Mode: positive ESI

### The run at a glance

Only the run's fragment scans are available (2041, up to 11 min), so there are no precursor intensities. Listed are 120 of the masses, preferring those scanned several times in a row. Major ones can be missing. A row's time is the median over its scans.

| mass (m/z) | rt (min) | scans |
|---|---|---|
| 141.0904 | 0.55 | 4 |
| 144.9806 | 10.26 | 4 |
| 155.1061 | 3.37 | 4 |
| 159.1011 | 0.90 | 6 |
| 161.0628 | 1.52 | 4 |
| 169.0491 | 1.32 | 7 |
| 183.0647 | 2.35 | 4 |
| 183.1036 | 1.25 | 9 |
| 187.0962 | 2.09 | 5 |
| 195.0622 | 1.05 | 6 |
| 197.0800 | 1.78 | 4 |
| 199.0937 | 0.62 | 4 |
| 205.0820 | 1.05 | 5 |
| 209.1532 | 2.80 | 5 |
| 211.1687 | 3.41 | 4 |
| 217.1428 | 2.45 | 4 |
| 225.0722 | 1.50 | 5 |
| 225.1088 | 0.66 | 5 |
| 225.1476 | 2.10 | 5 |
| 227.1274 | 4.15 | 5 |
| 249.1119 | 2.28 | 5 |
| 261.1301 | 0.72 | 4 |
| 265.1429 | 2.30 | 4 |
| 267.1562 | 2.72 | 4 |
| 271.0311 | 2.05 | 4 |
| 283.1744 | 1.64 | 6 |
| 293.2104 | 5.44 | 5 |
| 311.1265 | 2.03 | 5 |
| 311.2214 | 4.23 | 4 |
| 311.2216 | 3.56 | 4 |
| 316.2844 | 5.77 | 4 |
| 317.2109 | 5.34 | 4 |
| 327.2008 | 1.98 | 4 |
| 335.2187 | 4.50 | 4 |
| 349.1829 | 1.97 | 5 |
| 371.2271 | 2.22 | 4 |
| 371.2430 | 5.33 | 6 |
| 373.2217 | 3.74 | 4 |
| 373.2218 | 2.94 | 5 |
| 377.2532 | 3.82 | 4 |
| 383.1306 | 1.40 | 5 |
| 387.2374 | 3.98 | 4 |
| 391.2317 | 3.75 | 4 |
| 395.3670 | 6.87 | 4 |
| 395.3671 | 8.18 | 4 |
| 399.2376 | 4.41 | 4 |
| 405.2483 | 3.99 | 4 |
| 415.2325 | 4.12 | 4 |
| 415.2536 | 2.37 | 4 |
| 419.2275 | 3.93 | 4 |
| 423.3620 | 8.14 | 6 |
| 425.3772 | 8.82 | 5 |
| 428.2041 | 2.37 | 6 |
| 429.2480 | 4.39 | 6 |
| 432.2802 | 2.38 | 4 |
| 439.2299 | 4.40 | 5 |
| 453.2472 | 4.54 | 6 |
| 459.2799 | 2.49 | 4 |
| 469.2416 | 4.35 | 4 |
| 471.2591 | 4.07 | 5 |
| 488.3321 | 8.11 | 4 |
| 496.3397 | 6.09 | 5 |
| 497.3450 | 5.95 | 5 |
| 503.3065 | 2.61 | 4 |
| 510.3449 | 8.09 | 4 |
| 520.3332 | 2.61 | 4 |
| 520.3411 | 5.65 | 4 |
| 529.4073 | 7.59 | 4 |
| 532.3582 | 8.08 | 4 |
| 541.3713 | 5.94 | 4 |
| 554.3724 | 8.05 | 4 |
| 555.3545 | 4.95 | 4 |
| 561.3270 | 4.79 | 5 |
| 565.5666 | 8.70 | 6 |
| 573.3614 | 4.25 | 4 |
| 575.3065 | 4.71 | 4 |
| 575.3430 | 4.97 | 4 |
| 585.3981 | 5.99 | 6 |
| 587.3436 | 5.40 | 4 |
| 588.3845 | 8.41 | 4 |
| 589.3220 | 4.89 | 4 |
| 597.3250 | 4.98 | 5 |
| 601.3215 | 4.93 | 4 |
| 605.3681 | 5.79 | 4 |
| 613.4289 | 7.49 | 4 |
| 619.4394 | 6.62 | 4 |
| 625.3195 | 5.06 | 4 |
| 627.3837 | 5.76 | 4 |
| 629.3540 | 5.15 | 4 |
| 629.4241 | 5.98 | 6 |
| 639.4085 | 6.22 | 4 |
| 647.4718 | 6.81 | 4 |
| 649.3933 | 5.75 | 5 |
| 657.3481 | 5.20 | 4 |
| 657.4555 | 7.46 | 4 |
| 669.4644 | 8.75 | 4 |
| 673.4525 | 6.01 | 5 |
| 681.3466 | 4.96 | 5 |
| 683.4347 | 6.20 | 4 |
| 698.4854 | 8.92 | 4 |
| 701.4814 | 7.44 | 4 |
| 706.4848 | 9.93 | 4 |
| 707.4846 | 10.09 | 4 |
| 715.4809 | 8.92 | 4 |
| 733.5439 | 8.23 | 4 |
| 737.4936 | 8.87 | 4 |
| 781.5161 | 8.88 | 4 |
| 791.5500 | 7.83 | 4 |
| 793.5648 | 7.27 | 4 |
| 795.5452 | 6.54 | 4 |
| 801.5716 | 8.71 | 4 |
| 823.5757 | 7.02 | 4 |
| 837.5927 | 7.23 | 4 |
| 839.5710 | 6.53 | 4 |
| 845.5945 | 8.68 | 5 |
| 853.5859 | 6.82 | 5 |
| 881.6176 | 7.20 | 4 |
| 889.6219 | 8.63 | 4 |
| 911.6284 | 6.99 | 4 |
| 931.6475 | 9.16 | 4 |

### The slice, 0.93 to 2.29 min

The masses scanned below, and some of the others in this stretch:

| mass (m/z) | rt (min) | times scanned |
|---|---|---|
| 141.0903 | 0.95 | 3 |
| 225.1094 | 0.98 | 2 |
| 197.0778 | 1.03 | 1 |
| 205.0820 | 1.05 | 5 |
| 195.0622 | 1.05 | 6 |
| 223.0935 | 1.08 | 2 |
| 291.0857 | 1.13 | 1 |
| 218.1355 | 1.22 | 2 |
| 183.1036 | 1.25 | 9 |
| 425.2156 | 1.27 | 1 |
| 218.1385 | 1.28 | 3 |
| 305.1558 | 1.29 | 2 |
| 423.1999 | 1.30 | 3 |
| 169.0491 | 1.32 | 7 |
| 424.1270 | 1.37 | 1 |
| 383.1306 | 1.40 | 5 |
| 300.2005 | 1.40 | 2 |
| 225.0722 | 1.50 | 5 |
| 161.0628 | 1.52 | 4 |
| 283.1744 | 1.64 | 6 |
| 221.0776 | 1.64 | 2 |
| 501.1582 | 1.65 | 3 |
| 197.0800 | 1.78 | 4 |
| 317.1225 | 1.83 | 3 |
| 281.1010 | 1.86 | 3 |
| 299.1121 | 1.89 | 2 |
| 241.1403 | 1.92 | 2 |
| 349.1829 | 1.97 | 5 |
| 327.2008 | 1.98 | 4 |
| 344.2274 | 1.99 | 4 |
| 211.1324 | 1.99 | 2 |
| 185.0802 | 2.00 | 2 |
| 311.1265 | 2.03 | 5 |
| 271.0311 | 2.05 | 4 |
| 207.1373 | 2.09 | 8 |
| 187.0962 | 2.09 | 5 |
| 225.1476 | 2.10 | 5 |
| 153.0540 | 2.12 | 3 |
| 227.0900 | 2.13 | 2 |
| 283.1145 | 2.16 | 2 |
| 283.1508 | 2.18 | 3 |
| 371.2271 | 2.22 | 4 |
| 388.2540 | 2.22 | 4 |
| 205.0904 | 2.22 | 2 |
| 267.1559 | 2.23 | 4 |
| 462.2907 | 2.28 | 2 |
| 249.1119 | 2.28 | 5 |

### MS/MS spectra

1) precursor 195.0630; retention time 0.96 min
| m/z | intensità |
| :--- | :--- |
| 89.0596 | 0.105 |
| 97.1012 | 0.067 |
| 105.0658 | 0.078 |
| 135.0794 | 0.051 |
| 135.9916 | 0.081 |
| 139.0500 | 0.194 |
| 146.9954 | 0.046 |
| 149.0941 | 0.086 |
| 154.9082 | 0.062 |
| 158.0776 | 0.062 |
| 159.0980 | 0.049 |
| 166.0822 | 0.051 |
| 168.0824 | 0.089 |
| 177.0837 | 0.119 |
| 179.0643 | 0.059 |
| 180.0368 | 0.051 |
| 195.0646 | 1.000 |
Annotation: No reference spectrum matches. No formula scored well. Fragments with one fitting formula: 139.0500 C6H7N2O2+, 105.0658 C3H9N2O2+, 89.0596 C4H9O2+. Often a marker: 89.0596 (polyethylene glycol unit); isomers are possible.

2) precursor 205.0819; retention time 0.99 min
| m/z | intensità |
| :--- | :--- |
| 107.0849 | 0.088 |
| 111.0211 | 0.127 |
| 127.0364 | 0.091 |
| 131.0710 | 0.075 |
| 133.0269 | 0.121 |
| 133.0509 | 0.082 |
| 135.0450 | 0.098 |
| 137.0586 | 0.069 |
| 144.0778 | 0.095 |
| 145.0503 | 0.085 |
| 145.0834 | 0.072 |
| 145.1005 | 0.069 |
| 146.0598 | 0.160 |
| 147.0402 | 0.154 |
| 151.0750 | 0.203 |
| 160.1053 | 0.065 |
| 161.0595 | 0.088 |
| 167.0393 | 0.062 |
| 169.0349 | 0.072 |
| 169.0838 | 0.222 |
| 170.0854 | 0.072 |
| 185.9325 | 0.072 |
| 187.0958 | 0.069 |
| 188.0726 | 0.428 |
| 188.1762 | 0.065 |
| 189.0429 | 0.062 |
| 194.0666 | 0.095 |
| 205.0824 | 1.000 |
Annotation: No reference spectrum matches. No formula scored well. Fragments with one fitting formula: 151.0750 C9H11O2+, 145.0503 C7H5N4+, 107.0849 C8H11+.

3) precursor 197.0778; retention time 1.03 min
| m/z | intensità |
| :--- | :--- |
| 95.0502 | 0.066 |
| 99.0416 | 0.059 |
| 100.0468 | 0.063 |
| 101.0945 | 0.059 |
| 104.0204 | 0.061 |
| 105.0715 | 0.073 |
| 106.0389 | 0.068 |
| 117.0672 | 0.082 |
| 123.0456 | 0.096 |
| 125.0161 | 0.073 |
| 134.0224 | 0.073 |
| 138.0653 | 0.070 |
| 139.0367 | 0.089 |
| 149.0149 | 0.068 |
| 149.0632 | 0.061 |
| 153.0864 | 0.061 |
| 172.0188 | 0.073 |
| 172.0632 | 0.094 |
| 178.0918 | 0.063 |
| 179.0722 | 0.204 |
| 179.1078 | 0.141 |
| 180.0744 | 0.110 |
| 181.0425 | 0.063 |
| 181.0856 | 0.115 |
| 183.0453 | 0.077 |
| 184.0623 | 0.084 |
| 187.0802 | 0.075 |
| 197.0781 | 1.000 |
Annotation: Ion formula probably C8H14NaO4+. This spectrum alone may not be enough to confirm it.

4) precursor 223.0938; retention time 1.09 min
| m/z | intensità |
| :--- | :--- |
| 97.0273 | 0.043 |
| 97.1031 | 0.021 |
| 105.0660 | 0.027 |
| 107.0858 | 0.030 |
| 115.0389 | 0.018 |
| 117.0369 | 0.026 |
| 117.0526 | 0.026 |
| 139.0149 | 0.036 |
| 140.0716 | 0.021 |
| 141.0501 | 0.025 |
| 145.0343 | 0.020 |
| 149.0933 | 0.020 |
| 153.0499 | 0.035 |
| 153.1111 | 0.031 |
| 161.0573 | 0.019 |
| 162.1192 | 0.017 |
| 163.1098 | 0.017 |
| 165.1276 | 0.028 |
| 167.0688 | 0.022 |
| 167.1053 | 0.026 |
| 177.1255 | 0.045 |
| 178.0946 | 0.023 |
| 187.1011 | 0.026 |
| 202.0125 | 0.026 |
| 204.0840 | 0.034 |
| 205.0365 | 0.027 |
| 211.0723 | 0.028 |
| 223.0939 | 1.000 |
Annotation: Ion formula probably C10H16NaO4+. A better scan would help confirm this.

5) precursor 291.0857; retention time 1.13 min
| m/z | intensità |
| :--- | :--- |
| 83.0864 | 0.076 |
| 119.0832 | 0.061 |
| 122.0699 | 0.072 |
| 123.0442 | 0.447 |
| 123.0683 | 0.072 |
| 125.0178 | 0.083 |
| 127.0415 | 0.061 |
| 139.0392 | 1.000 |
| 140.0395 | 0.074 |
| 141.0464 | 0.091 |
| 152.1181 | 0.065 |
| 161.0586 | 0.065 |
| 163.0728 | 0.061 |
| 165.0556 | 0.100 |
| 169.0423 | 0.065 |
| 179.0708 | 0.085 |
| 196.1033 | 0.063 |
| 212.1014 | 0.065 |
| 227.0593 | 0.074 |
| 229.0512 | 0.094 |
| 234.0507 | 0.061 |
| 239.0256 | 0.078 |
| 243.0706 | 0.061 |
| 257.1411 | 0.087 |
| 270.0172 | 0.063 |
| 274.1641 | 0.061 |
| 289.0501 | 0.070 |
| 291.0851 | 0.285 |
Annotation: [M+H]+ of C15H14O6; a weak lead is epicatechin, Oc1cc(O)c2c(c1)OC(c1ccc(O)c(O)c1)C(O)C2 or something close to it.
Candidates for C15H14O6 [M+H]+, with the chance of each: epicatechin, Oc1cc(O)c2c(c1)OC(c1ccc(O)c(O)c1)C(O)C2 (0.35); 3`,4,4`,5,7-Pentahydroxyflavan, Oc1cc(O)c2c(c1)OC(c1ccc(O)c(O)c1)CC2O (0.03); something else (0.62)
Peak assignments: 123.0442 C7H7O2+; 139.0392 C7H7O3+; 161.0586 C10H9O2+; 291.0851 C15H15O6+ precursor

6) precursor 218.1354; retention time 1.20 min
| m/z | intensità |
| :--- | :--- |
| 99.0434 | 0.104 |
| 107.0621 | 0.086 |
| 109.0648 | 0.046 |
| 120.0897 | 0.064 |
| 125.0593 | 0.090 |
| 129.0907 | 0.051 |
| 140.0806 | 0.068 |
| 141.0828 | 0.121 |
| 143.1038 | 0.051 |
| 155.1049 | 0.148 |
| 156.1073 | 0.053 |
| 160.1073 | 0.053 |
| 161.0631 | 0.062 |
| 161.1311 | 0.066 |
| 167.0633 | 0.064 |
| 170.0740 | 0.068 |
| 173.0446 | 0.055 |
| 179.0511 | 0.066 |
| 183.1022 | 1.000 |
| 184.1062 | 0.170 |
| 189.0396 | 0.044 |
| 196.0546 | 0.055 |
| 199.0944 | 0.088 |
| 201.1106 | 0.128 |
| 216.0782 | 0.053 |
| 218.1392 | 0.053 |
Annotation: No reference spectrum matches. No formula scored well. Fragments with one fitting formula: 160.1073 C6H14N3O2+.

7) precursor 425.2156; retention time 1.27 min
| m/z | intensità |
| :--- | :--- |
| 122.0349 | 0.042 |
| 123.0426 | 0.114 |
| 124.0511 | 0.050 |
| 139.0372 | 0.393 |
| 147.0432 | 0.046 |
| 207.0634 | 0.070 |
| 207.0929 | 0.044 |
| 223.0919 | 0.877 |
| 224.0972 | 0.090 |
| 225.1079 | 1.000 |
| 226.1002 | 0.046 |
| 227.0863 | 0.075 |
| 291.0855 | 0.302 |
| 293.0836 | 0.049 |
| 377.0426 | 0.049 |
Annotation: Ion formula probably C20H34NaO8+. A better scan would help confirm this.

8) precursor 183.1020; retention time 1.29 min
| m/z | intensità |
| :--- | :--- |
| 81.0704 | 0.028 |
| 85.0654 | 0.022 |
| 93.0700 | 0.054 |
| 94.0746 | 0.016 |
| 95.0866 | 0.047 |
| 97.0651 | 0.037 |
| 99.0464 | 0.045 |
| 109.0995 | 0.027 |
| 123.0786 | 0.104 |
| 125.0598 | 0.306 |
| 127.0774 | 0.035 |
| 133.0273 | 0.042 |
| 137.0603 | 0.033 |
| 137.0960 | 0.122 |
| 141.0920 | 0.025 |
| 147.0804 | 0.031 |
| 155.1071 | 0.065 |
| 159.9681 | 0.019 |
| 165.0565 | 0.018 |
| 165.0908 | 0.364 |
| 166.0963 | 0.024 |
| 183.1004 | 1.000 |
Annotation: The ion is C10H15O3+. A better scan would help confirm this.
Peak assignments: 81.0704 C6H9+; 85.0654 C5H9O+ (C5H6O2 lost); 93.0700 C7H9+ (C3H6O3 lost); 97.0651 C6H9O+ (C4H6O2 lost); 125.0598 C7H9O2+ (C3H6O lost); 137.0960 C9H13O+ (CH2O2 lost); 147.0804 C10H11O+ (2 H2O lost); 165.0908 C10H13O2+ (H2O lost); 183.1004 C10H15O3+ precursor

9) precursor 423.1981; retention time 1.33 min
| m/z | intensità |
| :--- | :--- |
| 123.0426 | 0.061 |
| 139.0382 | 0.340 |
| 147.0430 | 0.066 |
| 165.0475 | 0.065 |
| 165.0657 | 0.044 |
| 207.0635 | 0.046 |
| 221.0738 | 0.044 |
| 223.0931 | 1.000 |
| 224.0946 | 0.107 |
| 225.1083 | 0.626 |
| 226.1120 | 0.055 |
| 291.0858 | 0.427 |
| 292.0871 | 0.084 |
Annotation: Ion formula probably C20H32NaO8+. A better scan would help confirm this.
Peak assignments: 123.0426 C7H7O2+; 139.0382 C7H7O3+; 147.0430 C9H7O2+; 207.0635 C11H11O4+; 223.0931 C10H16NaO4+; 225.1083 C10H18NaO4+

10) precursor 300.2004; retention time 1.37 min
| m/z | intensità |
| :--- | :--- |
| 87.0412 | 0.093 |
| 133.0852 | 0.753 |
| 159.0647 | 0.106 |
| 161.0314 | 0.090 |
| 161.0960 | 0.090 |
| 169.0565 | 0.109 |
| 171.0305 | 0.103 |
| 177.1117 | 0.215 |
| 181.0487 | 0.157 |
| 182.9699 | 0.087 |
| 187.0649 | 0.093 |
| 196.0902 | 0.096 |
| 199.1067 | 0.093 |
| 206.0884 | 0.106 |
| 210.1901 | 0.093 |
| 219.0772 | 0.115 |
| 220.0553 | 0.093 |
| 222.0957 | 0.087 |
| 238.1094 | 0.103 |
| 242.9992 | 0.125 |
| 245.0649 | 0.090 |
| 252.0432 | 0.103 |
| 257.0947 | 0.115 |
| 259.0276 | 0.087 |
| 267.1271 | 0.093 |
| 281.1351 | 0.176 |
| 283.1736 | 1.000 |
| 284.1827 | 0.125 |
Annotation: Tentatively Hexaethylene glycol, OCCOCCOCCOCCOCCOCCO (C12H26O7, [M+NH4]+). A better scan would help confirm this.
Candidates for C12H26O7 [M+NH4]+, with the chance of each: Hexaethylene glycol, OCCOCCOCCOCCOCCOCCO (0.50); something else (0.50)
Peak assignments: 133.0852 C6H13O3+; 159.0647 C7H11O4+; 161.0960 C11H13O+; 283.1736 C12H27O7+ (NH3 lost)

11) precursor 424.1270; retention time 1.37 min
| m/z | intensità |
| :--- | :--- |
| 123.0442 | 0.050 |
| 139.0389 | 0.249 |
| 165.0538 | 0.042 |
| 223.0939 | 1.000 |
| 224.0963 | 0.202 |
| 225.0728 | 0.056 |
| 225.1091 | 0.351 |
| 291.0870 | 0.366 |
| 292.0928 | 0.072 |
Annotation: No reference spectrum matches. No formula scored well. Fragments with one fitting formula: 139.0389 C7H7O3+, 123.0442 C7H7O2+.

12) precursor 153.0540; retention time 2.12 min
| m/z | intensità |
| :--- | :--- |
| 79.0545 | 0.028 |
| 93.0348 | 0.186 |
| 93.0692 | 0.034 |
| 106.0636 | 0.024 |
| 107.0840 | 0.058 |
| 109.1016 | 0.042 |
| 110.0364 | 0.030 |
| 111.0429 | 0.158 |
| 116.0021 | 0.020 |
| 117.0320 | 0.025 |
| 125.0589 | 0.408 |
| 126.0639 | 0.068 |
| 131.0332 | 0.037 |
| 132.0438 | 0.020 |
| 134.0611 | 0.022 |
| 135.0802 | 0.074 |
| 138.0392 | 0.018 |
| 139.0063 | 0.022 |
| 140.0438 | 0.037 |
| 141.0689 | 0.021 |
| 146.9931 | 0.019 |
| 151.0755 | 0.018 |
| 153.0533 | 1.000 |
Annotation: C8H9O3+; most likely C8H8O3 as [M+H]+. No structure assigned. A better scan would help confirm this.
Candidates for C8H8O3 [M+H]+, with the chance of each: Vanillin, COc1cc(C=O)ccc1O (0.09); 4-methoxy-3-methyl-5-methylidenecyclopent-3-ene-1,2-dione, C=C1C(=O)C(=O)C(C)=C1OC (0.06); 5-ethylcyclohex-5-ene-1,2,4-trione, CCC1=CC(=O)C(=O)CC1=O (0.04); something else (0.81)
Peak assignments: 79.0545 C6H7+ (C2H2O3 lost); 111.0429 C6H7O2+ (C2H2O lost); 117.0320 C8H5O+ (2 H2O lost); 125.0589 C7H9O2+ (CO lost); 153.0533 C8H9O3+ precursor

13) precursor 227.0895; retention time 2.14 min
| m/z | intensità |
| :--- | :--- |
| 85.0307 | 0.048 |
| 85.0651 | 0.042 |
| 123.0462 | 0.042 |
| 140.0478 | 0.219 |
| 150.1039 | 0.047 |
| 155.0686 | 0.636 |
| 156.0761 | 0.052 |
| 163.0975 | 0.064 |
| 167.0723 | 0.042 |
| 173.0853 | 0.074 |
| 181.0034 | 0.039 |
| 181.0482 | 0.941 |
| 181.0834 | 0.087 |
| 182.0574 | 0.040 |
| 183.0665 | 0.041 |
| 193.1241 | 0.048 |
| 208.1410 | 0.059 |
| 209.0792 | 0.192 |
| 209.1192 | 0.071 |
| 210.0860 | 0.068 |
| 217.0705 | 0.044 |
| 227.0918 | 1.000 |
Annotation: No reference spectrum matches. No formula scored well. Mass differences fit H2O to 209.0792. Fragments with one fitting formula: 156.0761 C6H10N3O2+.

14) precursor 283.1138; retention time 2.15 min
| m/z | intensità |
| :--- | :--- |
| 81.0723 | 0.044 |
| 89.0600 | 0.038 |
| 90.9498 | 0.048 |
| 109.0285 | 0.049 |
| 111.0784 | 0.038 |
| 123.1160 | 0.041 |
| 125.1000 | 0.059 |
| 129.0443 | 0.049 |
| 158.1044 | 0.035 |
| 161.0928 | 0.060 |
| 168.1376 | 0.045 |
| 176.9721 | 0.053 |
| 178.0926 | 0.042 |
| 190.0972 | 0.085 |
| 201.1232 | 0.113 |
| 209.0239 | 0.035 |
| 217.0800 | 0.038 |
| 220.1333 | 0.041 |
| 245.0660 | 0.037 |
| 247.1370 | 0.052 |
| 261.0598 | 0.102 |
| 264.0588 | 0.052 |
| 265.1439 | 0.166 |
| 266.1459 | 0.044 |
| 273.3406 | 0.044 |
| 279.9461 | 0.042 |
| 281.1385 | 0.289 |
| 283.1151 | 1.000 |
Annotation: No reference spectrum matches. No formula scored well. Mass differences fit HCl to 247.1370. Fragments with one fitting formula: 123.1160 C9H15+, 89.0600 C4H9O2+.

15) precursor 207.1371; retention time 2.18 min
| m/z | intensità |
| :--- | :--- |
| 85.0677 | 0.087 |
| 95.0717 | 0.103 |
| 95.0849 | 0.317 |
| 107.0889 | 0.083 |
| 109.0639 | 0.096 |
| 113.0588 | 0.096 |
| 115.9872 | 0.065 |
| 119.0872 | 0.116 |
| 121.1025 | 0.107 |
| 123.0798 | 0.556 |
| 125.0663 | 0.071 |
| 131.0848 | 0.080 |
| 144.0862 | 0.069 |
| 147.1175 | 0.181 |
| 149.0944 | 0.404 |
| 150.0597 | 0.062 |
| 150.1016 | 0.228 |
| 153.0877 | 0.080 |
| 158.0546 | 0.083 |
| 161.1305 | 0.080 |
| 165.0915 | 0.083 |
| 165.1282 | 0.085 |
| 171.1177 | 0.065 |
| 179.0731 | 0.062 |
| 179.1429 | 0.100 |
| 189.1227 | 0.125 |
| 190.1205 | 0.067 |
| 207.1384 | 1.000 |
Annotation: The ion is C13H19O2+. A better scan would help confirm this.

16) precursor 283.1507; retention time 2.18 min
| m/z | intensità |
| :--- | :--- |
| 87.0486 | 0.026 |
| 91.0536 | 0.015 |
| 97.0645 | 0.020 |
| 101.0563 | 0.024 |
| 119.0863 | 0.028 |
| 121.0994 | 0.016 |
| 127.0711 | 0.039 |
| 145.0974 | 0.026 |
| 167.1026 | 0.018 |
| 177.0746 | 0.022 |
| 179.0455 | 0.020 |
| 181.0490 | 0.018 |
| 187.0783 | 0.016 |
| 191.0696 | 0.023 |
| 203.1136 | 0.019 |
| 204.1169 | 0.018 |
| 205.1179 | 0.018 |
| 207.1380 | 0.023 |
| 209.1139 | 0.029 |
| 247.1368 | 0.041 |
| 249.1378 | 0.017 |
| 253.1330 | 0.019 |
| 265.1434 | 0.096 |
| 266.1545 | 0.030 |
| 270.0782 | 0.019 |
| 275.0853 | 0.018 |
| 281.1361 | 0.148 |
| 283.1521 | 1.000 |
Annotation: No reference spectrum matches. No formula scored well. Fragments with one fitting formula: 97.0645 C6H9O+, 91.0536 C7H7+.

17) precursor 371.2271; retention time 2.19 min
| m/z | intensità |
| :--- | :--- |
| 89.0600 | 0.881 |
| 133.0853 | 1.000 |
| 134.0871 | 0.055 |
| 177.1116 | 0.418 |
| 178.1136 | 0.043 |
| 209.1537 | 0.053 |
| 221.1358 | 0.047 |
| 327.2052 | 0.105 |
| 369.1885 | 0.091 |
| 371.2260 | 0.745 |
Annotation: The ion is C16H35O9+. A better scan would help confirm this.
Peak assignments: 89.0600 C4H9O2+; 133.0853 C6H13O3+; 177.1116 C8H17O4+; 209.1537 C13H21O2+; 371.2260 C16H35O9+ precursor

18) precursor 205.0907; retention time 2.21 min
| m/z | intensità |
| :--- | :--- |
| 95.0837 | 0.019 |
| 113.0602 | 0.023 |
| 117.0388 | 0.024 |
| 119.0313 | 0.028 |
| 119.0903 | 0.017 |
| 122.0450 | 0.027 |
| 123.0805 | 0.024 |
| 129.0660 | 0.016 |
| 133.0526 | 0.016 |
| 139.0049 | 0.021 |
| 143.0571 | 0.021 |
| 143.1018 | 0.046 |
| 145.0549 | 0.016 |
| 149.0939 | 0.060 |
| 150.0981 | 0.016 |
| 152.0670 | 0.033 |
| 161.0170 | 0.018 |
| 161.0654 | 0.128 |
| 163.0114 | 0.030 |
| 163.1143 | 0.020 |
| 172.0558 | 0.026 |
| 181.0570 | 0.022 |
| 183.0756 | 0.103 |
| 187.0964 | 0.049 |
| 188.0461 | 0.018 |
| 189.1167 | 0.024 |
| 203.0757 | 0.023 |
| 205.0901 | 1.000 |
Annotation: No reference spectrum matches. No formula scored well. Mass differences fit C3H2O3 to 119.0903.

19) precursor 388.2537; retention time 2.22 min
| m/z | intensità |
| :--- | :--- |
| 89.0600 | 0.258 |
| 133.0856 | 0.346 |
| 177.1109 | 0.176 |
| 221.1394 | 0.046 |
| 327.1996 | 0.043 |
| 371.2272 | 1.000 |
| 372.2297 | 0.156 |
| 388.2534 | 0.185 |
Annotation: Best structure, with high confidence: Octaethylene glycol, OCCOCCOCCOCCOCCOCCOCCOCCO (C16H34O9, [M+NH4]+).
Candidates for C16H34O9 [M+NH4]+, with the chance of each: Octaethylene glycol, OCCOCCOCCOCCOCCOCCOCCOCCO (0.91); something else (0.09)
Peak assignments: 89.0600 C4H9O2+ (piece *CCOCCO); 133.0856 C6H13O3+ (piece *CCOCCOCCO); 177.1109 C8H17O4+ (piece *CCOCCOCCOCCO); 327.1996 C14H31O8+ (piece *OCCOCCOCCOCCOCCOCCOCCO); 371.2272 C16H35O9+ (NH3 lost); 388.2534 C16H38NO9+ precursor

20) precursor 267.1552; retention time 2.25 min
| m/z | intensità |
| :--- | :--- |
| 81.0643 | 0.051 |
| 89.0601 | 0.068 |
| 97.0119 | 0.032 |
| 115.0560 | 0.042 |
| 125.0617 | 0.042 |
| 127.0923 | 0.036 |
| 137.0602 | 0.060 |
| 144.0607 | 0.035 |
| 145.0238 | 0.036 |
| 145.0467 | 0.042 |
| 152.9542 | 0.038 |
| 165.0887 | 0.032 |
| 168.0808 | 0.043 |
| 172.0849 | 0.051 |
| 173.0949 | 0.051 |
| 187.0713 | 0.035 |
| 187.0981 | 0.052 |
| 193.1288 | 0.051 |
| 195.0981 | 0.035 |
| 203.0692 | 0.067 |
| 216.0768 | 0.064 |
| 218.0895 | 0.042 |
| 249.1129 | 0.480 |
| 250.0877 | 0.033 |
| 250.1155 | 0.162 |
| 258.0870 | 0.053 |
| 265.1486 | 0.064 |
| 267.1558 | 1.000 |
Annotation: Ion formula probably C13H24NaO4+. A better scan would help confirm this.

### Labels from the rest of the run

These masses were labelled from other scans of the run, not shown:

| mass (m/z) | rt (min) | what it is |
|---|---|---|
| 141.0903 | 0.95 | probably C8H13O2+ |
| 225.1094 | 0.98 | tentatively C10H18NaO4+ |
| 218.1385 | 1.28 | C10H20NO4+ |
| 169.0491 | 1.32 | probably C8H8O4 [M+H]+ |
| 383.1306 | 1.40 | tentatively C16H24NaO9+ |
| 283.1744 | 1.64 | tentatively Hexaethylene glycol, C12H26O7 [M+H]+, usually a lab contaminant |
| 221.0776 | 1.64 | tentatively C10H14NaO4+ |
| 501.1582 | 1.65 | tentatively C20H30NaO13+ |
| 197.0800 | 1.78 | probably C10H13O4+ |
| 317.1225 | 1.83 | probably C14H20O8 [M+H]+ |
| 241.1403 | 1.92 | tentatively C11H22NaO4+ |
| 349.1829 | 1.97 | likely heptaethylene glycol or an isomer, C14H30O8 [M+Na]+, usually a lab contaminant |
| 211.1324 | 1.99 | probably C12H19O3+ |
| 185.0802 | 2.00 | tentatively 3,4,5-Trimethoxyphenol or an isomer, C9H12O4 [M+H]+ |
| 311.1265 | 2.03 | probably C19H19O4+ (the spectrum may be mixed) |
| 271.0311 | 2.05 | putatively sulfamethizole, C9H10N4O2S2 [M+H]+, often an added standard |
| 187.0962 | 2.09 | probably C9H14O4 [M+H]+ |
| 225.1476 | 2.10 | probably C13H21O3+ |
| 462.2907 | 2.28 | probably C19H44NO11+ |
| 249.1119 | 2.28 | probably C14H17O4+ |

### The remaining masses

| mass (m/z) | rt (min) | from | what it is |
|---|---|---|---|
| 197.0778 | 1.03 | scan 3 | tentatively C8H14NaO4+ |
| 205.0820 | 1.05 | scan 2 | unknown |
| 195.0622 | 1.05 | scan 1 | unknown |
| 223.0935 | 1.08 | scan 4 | tentatively C10H16NaO4+ |
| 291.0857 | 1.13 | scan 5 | tentatively epicatechin or an isomer, C15H14O6 [M+H]+ |
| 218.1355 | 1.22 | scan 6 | unknown |
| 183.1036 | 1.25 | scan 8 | probably C10H15O3+ |
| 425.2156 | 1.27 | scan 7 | tentatively C20H34NaO8+ |
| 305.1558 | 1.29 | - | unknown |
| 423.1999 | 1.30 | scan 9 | tentatively C20H32NaO8+ |
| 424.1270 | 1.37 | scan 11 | unknown |
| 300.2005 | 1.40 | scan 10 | tentatively Hexaethylene glycol, C12H26O7 [M+NH4]+, usually a lab contaminant |
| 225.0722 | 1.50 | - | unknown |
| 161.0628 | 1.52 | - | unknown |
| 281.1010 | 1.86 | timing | probably [M+H-2H2O]+ of the molecule that gives 317.1225 (C14H20O8) |
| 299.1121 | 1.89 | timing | probably [M+H-H2O]+ of the molecule that gives 317.1225 (C14H20O8) |
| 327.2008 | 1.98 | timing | probably [M+H]+ of the molecule that gives 349.1829 (likely heptaethylene glycol or an isomer), usually a lab contaminant |
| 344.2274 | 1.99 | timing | probably [M+NH4]+ of the molecule that gives 349.1829 (likely heptaethylene glycol or an isomer), usually a lab contaminant |
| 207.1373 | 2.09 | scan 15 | probably C13H19O2+ |
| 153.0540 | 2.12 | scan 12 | probably C8H8O3 [M+H]+ |
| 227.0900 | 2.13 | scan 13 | unknown |
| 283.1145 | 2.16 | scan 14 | unknown |
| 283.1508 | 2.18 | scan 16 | unknown |
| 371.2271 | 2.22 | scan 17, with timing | probably [M+H]+ of the molecule that gives 388.2540 (Octaethylene glycol), usually a lab contaminant |
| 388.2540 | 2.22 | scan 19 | Octaethylene glycol, C16H34O9 [M+NH4]+, usually a lab contaminant |
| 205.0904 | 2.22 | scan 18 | unknown |
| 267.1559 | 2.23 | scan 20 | tentatively C13H24NaO4+ |

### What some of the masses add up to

- At 1.83 min, 3 masses probably come from one molecule, C14H20O8: 317.1225 [M+H]+, 299.1121 [M+H-H2O]+ and 281.1010 [M+H-2H2O]+.
- At 1.97 min, 3 masses probably come from one molecule, likely heptaethylene glycol or an isomer (C14H30O8), usually a lab contaminant: 349.1829 [M+Na]+, 327.2008 [M+H]+ and 344.2274 [M+NH4]+.
- At 2.22 min, 2 masses probably come from one molecule, Octaethylene glycol (C16H34O9), usually a lab contaminant: 388.2540 [M+NH4]+ and 371.2271 [M+H]+.